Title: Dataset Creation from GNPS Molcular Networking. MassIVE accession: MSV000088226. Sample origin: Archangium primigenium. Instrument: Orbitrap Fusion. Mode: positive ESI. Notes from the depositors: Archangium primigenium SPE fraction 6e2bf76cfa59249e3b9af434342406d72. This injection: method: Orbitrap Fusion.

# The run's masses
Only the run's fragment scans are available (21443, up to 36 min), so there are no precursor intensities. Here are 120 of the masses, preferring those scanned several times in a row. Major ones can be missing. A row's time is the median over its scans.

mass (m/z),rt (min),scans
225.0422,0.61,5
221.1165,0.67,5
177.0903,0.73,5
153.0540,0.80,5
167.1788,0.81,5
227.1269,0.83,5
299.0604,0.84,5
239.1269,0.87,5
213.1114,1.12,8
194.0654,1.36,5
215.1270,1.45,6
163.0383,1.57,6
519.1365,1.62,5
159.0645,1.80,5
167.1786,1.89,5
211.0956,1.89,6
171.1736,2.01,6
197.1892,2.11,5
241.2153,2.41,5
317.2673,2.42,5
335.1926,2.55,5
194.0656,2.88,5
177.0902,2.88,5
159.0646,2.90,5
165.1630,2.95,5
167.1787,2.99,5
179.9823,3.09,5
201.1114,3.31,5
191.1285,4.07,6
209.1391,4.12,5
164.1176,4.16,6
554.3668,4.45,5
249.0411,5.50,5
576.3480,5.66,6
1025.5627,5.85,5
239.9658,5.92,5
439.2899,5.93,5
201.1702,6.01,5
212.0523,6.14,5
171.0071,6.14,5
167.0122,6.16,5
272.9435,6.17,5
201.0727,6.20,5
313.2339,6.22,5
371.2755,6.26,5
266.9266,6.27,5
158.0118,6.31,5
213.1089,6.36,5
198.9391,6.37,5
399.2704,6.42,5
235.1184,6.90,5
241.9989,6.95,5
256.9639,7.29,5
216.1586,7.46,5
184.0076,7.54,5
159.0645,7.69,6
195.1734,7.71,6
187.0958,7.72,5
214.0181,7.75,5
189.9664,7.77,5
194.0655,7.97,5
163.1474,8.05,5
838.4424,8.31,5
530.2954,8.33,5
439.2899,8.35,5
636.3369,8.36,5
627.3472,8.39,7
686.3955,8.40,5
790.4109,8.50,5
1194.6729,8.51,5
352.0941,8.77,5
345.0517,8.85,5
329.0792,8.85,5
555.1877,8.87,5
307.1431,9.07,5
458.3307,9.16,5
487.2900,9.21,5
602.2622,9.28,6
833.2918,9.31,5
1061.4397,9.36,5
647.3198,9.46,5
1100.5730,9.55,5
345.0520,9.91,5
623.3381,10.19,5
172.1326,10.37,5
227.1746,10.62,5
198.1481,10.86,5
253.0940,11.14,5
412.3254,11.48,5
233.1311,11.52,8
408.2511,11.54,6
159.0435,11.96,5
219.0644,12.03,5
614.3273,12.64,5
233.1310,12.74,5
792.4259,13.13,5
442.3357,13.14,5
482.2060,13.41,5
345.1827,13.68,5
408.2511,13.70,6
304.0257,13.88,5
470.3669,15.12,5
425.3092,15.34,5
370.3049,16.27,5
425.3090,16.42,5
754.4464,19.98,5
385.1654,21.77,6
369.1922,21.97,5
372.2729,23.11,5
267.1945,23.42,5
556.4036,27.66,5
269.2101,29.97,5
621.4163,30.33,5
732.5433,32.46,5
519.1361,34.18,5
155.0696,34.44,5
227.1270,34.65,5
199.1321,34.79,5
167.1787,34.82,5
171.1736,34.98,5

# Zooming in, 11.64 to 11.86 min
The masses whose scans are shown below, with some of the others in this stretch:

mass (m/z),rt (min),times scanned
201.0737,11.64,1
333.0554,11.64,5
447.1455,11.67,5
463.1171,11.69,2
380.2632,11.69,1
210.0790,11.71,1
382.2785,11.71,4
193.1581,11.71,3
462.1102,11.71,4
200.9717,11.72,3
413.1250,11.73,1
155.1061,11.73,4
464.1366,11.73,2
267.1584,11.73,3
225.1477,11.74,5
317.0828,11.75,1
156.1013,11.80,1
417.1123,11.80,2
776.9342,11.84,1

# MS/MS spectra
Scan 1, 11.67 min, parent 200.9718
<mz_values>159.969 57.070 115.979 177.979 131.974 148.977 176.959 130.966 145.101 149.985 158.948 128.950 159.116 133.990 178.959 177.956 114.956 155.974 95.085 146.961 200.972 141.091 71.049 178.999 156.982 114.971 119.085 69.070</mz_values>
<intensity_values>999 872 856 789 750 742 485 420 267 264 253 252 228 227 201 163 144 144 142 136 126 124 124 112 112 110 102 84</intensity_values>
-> Likely inorganic or metal-containing ion. Estimated probability 0.80.

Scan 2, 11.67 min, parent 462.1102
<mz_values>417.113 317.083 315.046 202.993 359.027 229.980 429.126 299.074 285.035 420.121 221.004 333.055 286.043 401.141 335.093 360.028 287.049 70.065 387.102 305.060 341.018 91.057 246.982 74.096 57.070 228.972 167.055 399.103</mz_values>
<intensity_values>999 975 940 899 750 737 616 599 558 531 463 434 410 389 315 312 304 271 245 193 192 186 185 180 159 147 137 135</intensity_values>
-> Low-mass fragments fit 74.096 C4H12N+, 70.065 C4H8N+, 57.070 C4H9+. Commonly read as 70.065 (proline immonium), though other structures fit. No confident formula. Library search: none.

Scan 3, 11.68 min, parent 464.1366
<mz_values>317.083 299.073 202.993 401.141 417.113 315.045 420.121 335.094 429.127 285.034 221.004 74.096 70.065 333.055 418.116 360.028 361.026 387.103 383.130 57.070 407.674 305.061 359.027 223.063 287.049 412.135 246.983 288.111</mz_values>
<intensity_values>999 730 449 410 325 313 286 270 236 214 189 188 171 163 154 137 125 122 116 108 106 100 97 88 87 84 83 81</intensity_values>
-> Losses from the precursor: C5H7NO3 to 335.094. Low-mass fragments fit 74.096 C4H12N+, 70.065 C4H8N+, 57.070 C4H9+. Commonly read as 70.065 (proline immonium), though other structures fit. No confident formula. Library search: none.

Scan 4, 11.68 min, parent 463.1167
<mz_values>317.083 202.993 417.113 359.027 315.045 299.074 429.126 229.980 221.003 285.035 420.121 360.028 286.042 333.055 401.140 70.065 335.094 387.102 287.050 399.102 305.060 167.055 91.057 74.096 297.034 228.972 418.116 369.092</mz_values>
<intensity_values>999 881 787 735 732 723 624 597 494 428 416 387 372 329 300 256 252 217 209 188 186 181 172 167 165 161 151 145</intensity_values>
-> Losses from the precursor: CH2O2 + H2O to 399.102. Low-mass fragments fit 74.096 C4H12N+, 70.065 C4H8N+. Commonly read as 70.065 (proline immonium), though other structures fit. No confident formula. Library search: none.

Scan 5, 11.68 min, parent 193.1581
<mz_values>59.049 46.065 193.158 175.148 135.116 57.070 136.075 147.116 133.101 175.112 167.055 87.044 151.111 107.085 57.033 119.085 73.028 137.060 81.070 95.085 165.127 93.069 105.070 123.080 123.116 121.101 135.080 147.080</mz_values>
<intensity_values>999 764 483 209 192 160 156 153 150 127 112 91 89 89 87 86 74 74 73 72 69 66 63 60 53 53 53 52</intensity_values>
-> Ion C13H21O+, likely [M+H]+ of C13H20O; structure open. Estimated probability 0.80.
Fragment ions:
193.158 precursor
175.148 C13H19+ (loss of H2O)
165.127 C11H17O+ (loss of C2H4)
151.111 C10H15O+ (loss of C3H6)
147.116 C11H15+ (loss of C2H6O)
135.116 C10H15+ (loss of C3H6O)
135.080 C9H11O+ (loss of C4H10)
133.101 C10H13+ (loss of C3H8O)
123.116 C9H15+ (loss of C4H6O)
123.080 C8H11O+ (loss of C5H10)
121.101 C9H13+ (loss of C4H8O)
119.085 C9H11+ (loss of C4H10O)
107.085 C8H11+ (loss of C5H10O)
105.070 C8H9+ (loss of C5H12O)
95.085 C7H11+ (loss of C6H10O)
93.069 C7H9+
81.070 C6H9+
59.049 C3H7O+
57.070 C4H9+
57.033 C3H5O+

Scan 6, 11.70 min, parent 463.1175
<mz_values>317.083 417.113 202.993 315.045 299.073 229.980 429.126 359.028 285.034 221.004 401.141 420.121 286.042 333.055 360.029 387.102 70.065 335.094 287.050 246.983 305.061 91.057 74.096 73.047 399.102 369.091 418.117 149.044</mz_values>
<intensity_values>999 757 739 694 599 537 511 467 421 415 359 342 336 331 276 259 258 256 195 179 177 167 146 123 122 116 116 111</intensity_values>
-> Losses from the precursor: CH2O2 to 417.113, CH2O2 + H2O to 399.102. Low-mass fragments fit 74.096 C4H12N+, 70.065 C4H8N+. Commonly read as 70.065 (proline immonium), though other structures fit. Tentative formulas, best first: C18H27N2O8S2+ 0.10. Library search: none.

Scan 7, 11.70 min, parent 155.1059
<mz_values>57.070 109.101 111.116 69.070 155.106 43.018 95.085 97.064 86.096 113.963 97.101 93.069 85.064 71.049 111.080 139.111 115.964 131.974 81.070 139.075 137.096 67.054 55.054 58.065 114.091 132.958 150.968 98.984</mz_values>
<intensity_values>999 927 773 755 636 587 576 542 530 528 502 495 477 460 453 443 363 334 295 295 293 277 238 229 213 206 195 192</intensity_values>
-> Losses from the precursor: H2O to 137.096, CO2 to 111.116, CH2O2 to 109.101, C2H4O2 to 95.085. Low-mass fragments fit 139.111 C9H15O+, 139.075 C8H11O2+, 137.096 C9H13O+, 114.091 C6H12NO+, 111.116 C8H15+, 111.080 C7H11O+, 109.101 C8H13+, 97.101 C7H13+, 97.064 C6H9O+, 95.085 C7H11+, 93.069 C7H9+, 86.096 C5H12N+, 85.064 C5H9O+, 81.070 C6H9+, 71.049 C4H7O+, 69.070 C5H9+, 67.054 C5H7+, 57.070 C4H9+, 55.054 C4H7+, 43.018 C2H3O+. Commonly read as 86.096 (leucine or isoleucine immonium), though other structures fit. No confident formula. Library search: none.

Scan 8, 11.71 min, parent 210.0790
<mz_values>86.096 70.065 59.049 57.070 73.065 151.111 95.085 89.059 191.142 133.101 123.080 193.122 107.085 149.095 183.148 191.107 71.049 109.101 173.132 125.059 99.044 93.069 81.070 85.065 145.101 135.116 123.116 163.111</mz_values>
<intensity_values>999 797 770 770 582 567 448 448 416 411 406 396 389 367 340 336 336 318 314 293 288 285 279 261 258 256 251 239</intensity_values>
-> Low-mass fragments fit 163.111 C11H15O+, 149.095 C10H13O+, 145.101 C11H13+, 135.116 C10H15+, 133.101 C10H13+, 107.085 C8H11+, 95.085 C7H11+, 93.069 C7H9+, 89.059 C4H9O2+, 86.096 C5H12N+, 85.065 C5H9O+, 81.070 C6H9+, 73.065 C4H9O+, 71.049 C4H7O+, 70.065 C4H8N+, 59.049 C3H7O+, 57.070 C4H9+. Commonly read as 89.059 (polyethylene glycol unit), 86.096 (leucine or isoleucine immonium), 70.065 (proline immonium), though other structures fit. No confident formula. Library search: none.

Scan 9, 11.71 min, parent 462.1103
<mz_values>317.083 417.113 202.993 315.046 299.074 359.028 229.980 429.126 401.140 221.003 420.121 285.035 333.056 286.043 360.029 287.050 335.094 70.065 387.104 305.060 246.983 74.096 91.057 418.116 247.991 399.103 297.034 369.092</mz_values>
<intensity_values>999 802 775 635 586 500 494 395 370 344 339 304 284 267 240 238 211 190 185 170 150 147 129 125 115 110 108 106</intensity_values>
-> Low-mass fragments fit 74.096 C4H12N+, 70.065 C4H8N+. Commonly read as 70.065 (proline immonium), though other structures fit. No confident formula. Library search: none.

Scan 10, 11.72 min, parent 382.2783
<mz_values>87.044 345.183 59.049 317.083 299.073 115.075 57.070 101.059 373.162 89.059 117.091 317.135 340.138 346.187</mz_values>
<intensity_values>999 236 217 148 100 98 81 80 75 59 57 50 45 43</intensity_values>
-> Ion C18H40NO7+, likely [M+NH4]+ of C18H36O7; structure open. Estimated probability 0.96.
Fragment ions:
117.091 C6H13O2+
115.075 C6H11O2+
101.059 C5H9O2+
89.059 C4H9O2+
87.044 C4H7O2+
59.049 C3H7O+
57.070 C4H9+

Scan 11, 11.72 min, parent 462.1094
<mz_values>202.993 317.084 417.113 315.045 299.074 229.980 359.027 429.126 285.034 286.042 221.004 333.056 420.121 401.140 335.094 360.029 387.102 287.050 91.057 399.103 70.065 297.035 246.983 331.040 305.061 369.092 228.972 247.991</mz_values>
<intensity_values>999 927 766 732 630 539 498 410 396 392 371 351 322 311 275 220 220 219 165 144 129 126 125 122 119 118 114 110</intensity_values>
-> Low-mass fragments fit 70.065 C4H8N+. No confident formula. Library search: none.

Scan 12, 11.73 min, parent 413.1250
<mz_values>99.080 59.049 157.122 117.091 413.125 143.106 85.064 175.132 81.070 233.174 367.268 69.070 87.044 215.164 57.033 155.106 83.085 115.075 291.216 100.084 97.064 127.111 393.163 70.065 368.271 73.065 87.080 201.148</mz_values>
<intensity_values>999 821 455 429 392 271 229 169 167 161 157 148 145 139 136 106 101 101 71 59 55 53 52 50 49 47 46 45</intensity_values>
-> Low-mass fragments fit 157.122 C9H17O2+, 155.106 C9H15O2+, 143.106 C8H15O2+, 127.111 C8H15O+, 117.091 C6H13O2+, 115.075 C6H11O2+, 99.080 C6H11O+, 97.064 C6H9O+, 87.044 C4H7O2+, 85.064 C5H9O+, 83.085 C6H11+, 81.070 C6H9+, 70.065 C4H8N+, 69.070 C5H9+, 59.049 C3H7O+, 57.033 C3H5O+. Tentative formulas, best first: C19H25O8S+ 0.25. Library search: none.

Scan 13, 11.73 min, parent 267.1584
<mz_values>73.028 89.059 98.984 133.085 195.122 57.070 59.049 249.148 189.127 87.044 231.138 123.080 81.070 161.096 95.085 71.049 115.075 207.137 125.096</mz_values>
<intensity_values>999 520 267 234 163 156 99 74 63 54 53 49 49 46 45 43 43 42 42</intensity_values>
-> The ion is C15H23O4+. Estimated probability 1.00.
Fragment ions:
249.148 C15H21O3+ (loss of H2O)
231.138 C15H19O2+ (loss of 2 H2O)
207.137 C13H19O2+ (loss of C2H4O2)
189.127 C13H17O+ (loss of C2H6O3)
161.096 C11H13O+
125.096 C8H13O+
123.080 C8H11O+
115.075 C6H11O2+
95.085 C7H11+
87.044 C4H7O2+
81.070 C6H9+
73.028 C3H5O2+
71.049 C4H7O+
59.049 C3H7O+
57.070 C4H9+

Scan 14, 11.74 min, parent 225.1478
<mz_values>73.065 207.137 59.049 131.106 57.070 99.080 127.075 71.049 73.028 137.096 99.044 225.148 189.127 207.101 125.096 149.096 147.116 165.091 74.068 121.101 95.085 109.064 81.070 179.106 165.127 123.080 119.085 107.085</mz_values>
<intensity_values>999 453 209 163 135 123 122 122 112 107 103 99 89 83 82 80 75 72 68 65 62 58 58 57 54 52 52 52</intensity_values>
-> The ion is C13H21O3+. Estimated probability 1.00.
Fragment ions:
225.148 precursor
207.137 C13H19O2+ (loss of H2O)
189.127 C13H17O+ (loss of 2 H2O)
179.106 C11H15O2+ (loss of C2H6O)
165.127 C11H17O+ (loss of C2H4O2)
165.091 C10H13O2+ (loss of C3H8O)
149.096 C10H13O+ (loss of C3H8O2)
147.116 C11H15+ (loss of C2H6O3)
137.096 C9H13O+ (loss of C4H8O2)
131.106 C7H15O2+ (loss of C6H6O)
127.075 C7H11O2+ (loss of C6H10O)
125.096 C8H13O+
123.080 C8H11O+
121.101 C9H13+
119.085 C9H11+
109.064 C7H9O+
107.085 C8H11+
99.080 C6H11O+
99.044 C5H7O2+
95.085 C7H11+
81.070 C6H9+
73.065 C4H9O+
73.028 C3H5O2+
71.049 C4H7O+
59.049 C3H7O+
57.070 C4H9+

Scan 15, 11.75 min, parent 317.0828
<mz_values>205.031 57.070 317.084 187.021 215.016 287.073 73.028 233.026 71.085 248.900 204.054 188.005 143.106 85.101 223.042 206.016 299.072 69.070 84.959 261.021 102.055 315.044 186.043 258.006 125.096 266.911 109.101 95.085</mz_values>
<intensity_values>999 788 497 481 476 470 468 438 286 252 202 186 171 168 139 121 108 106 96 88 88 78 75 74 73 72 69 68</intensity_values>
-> Losses from the precursor: H2O to 299.072, CH2O to 287.073. Low-mass fragments fit 109.101 C8H13+, 102.055 C4H8NO2+, 95.085 C7H11+, 85.101 C6H13+, 73.028 C3H5O2+, 71.085 C5H11+, 69.070 C5H9+, 57.070 C4H9+. Tentative formulas, best first: C17H17O4S+ 0.28; C11H18NaO9+ 0.19. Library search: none.

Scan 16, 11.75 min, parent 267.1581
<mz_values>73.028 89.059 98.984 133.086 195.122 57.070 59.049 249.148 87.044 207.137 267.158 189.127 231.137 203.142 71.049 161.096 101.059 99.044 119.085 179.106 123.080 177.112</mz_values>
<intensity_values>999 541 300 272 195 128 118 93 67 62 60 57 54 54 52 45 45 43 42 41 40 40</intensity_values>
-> Ion C15H23O4+, likely [M+H]+ of C15H22O4; structure open. Estimated probability 0.95.
Fragment ions:
267.158 precursor
249.148 C15H21O3+ (loss of H2O)
231.137 C15H19O2+ (loss of 2 H2O)
207.137 C13H19O2+ (loss of C2H4O2)
203.142 C14H19O+ (loss of CH2O2 + H2O)
189.127 C13H17O+ (loss of C2H6O3)
179.106 C11H15O2+ (loss of C4H8O2)
161.096 C11H13O+
123.080 C8H11O+
119.085 C9H11+
101.059 C5H9O2+
99.044 C5H7O2+
87.044 C4H7O2+
73.028 C3H5O2+
71.049 C4H7O+
59.049 C3H7O+
57.070 C4H9+

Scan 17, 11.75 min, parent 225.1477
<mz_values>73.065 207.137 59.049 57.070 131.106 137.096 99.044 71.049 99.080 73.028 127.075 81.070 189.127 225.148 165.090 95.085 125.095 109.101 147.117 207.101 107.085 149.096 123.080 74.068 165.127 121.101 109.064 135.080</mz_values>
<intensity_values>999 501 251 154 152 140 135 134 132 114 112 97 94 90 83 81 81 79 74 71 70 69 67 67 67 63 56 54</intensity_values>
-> The ion is C13H21O3+. Estimated probability 1.00.
Fragment ions:
225.148 precursor
207.137 C13H19O2+ (loss of H2O)
189.127 C13H17O+ (loss of 2 H2O)
165.127 C11H17O+ (loss of C2H4O2)
165.090 C10H13O2+ (loss of C3H8O)
149.096 C10H13O+ (loss of C3H8O2)
147.117 C11H15+ (loss of C2H6O3)
137.096 C9H13O+ (loss of C4H8O2)
135.080 C9H11O+ (loss of C4H10O2)
131.106 C7H15O2+ (loss of C6H6O)
127.075 C7H11O2+ (loss of C6H10O)
125.095 C8H13O+
123.080 C8H11O+
121.101 C9H13+
109.101 C8H13+
109.064 C7H9O+
107.085 C8H11+
99.080 C6H11O+
99.044 C5H7O2+
95.085 C7H11+
81.070 C6H9+
73.065 C4H9O+
73.028 C3H5O2+
71.049 C4H7O+
59.049 C3H7O+
57.070 C4H9+

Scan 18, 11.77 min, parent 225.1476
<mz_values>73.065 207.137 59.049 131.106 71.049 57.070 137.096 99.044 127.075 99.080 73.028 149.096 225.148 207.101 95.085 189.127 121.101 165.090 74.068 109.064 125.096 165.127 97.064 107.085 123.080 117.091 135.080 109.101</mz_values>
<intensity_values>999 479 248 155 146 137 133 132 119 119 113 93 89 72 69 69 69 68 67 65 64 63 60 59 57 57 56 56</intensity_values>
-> The ion is C13H21O3+. Estimated probability 1.00.
Fragment ions:
225.148 precursor
207.137 C13H19O2+ (loss of H2O)
189.127 C13H17O+ (loss of 2 H2O)
165.127 C11H17O+ (loss of C2H4O2)
165.090 C10H13O2+ (loss of C3H8O)
149.096 C10H13O+ (loss of C3H8O2)
137.096 C9H13O+ (loss of C4H8O2)
135.080 C9H11O+ (loss of C4H10O2)
131.106 C7H15O2+ (loss of C6H6O)
127.075 C7H11O2+ (loss of C6H10O)
125.096 C8H13O+
123.080 C8H11O+
121.101 C9H13+
117.091 C6H13O2+
109.101 C8H13+
109.064 C7H9O+
107.085 C8H11+
99.080 C6H11O+
99.044 C5H7O2+
97.064 C6H9O+
95.085 C7H11+
73.065 C4H9O+
73.028 C3H5O2+
71.049 C4H7O+
59.049 C3H7O+
57.070 C4H9+

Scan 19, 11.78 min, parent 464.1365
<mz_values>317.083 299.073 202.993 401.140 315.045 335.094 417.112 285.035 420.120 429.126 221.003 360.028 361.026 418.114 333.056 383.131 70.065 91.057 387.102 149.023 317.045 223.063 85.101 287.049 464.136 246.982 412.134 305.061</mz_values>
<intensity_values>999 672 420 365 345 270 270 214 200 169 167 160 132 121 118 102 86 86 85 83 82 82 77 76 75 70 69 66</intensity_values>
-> Losses from the precursor: C5H7NO3 to 335.094. Low-mass fragments fit 85.101 C6H13+, 70.065 C4H8N+. No confident formula. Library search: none.

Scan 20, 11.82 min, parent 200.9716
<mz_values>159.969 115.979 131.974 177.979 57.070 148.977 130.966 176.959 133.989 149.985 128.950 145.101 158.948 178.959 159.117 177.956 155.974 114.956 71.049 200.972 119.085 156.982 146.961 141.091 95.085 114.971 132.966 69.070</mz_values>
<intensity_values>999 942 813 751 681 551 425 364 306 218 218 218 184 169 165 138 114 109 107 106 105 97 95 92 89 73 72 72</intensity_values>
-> Likely inorganic or metal-containing ion. Estimated probability 0.80.

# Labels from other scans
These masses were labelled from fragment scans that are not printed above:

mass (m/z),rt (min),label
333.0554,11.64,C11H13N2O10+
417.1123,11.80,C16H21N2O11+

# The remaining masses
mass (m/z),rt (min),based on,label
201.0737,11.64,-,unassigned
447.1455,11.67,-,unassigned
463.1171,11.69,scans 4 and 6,unassigned
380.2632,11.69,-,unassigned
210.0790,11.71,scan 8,unassigned
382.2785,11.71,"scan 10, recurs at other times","probably C18H36O7 [M+NH4]+ (perhaps background, or a peak's tail)"
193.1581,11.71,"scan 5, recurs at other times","probably C13H20O [M+H]+ (perhaps background, or a peak's tail)"
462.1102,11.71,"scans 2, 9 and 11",unassigned
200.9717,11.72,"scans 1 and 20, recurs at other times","probably an inorganic or metal-containing ion (perhaps background, or a peak's tail)"
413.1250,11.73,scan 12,unassigned
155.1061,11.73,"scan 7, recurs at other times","unassigned (perhaps background, or a peak's tail)"
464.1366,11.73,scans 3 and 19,unassigned
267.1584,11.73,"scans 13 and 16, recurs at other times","probably C15H22O4 [M+H]+ (perhaps background, or a peak's tail)"
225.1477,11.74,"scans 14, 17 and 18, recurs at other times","C13H21O3+ (perhaps background, or a peak's tail)"
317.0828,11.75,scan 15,unassigned
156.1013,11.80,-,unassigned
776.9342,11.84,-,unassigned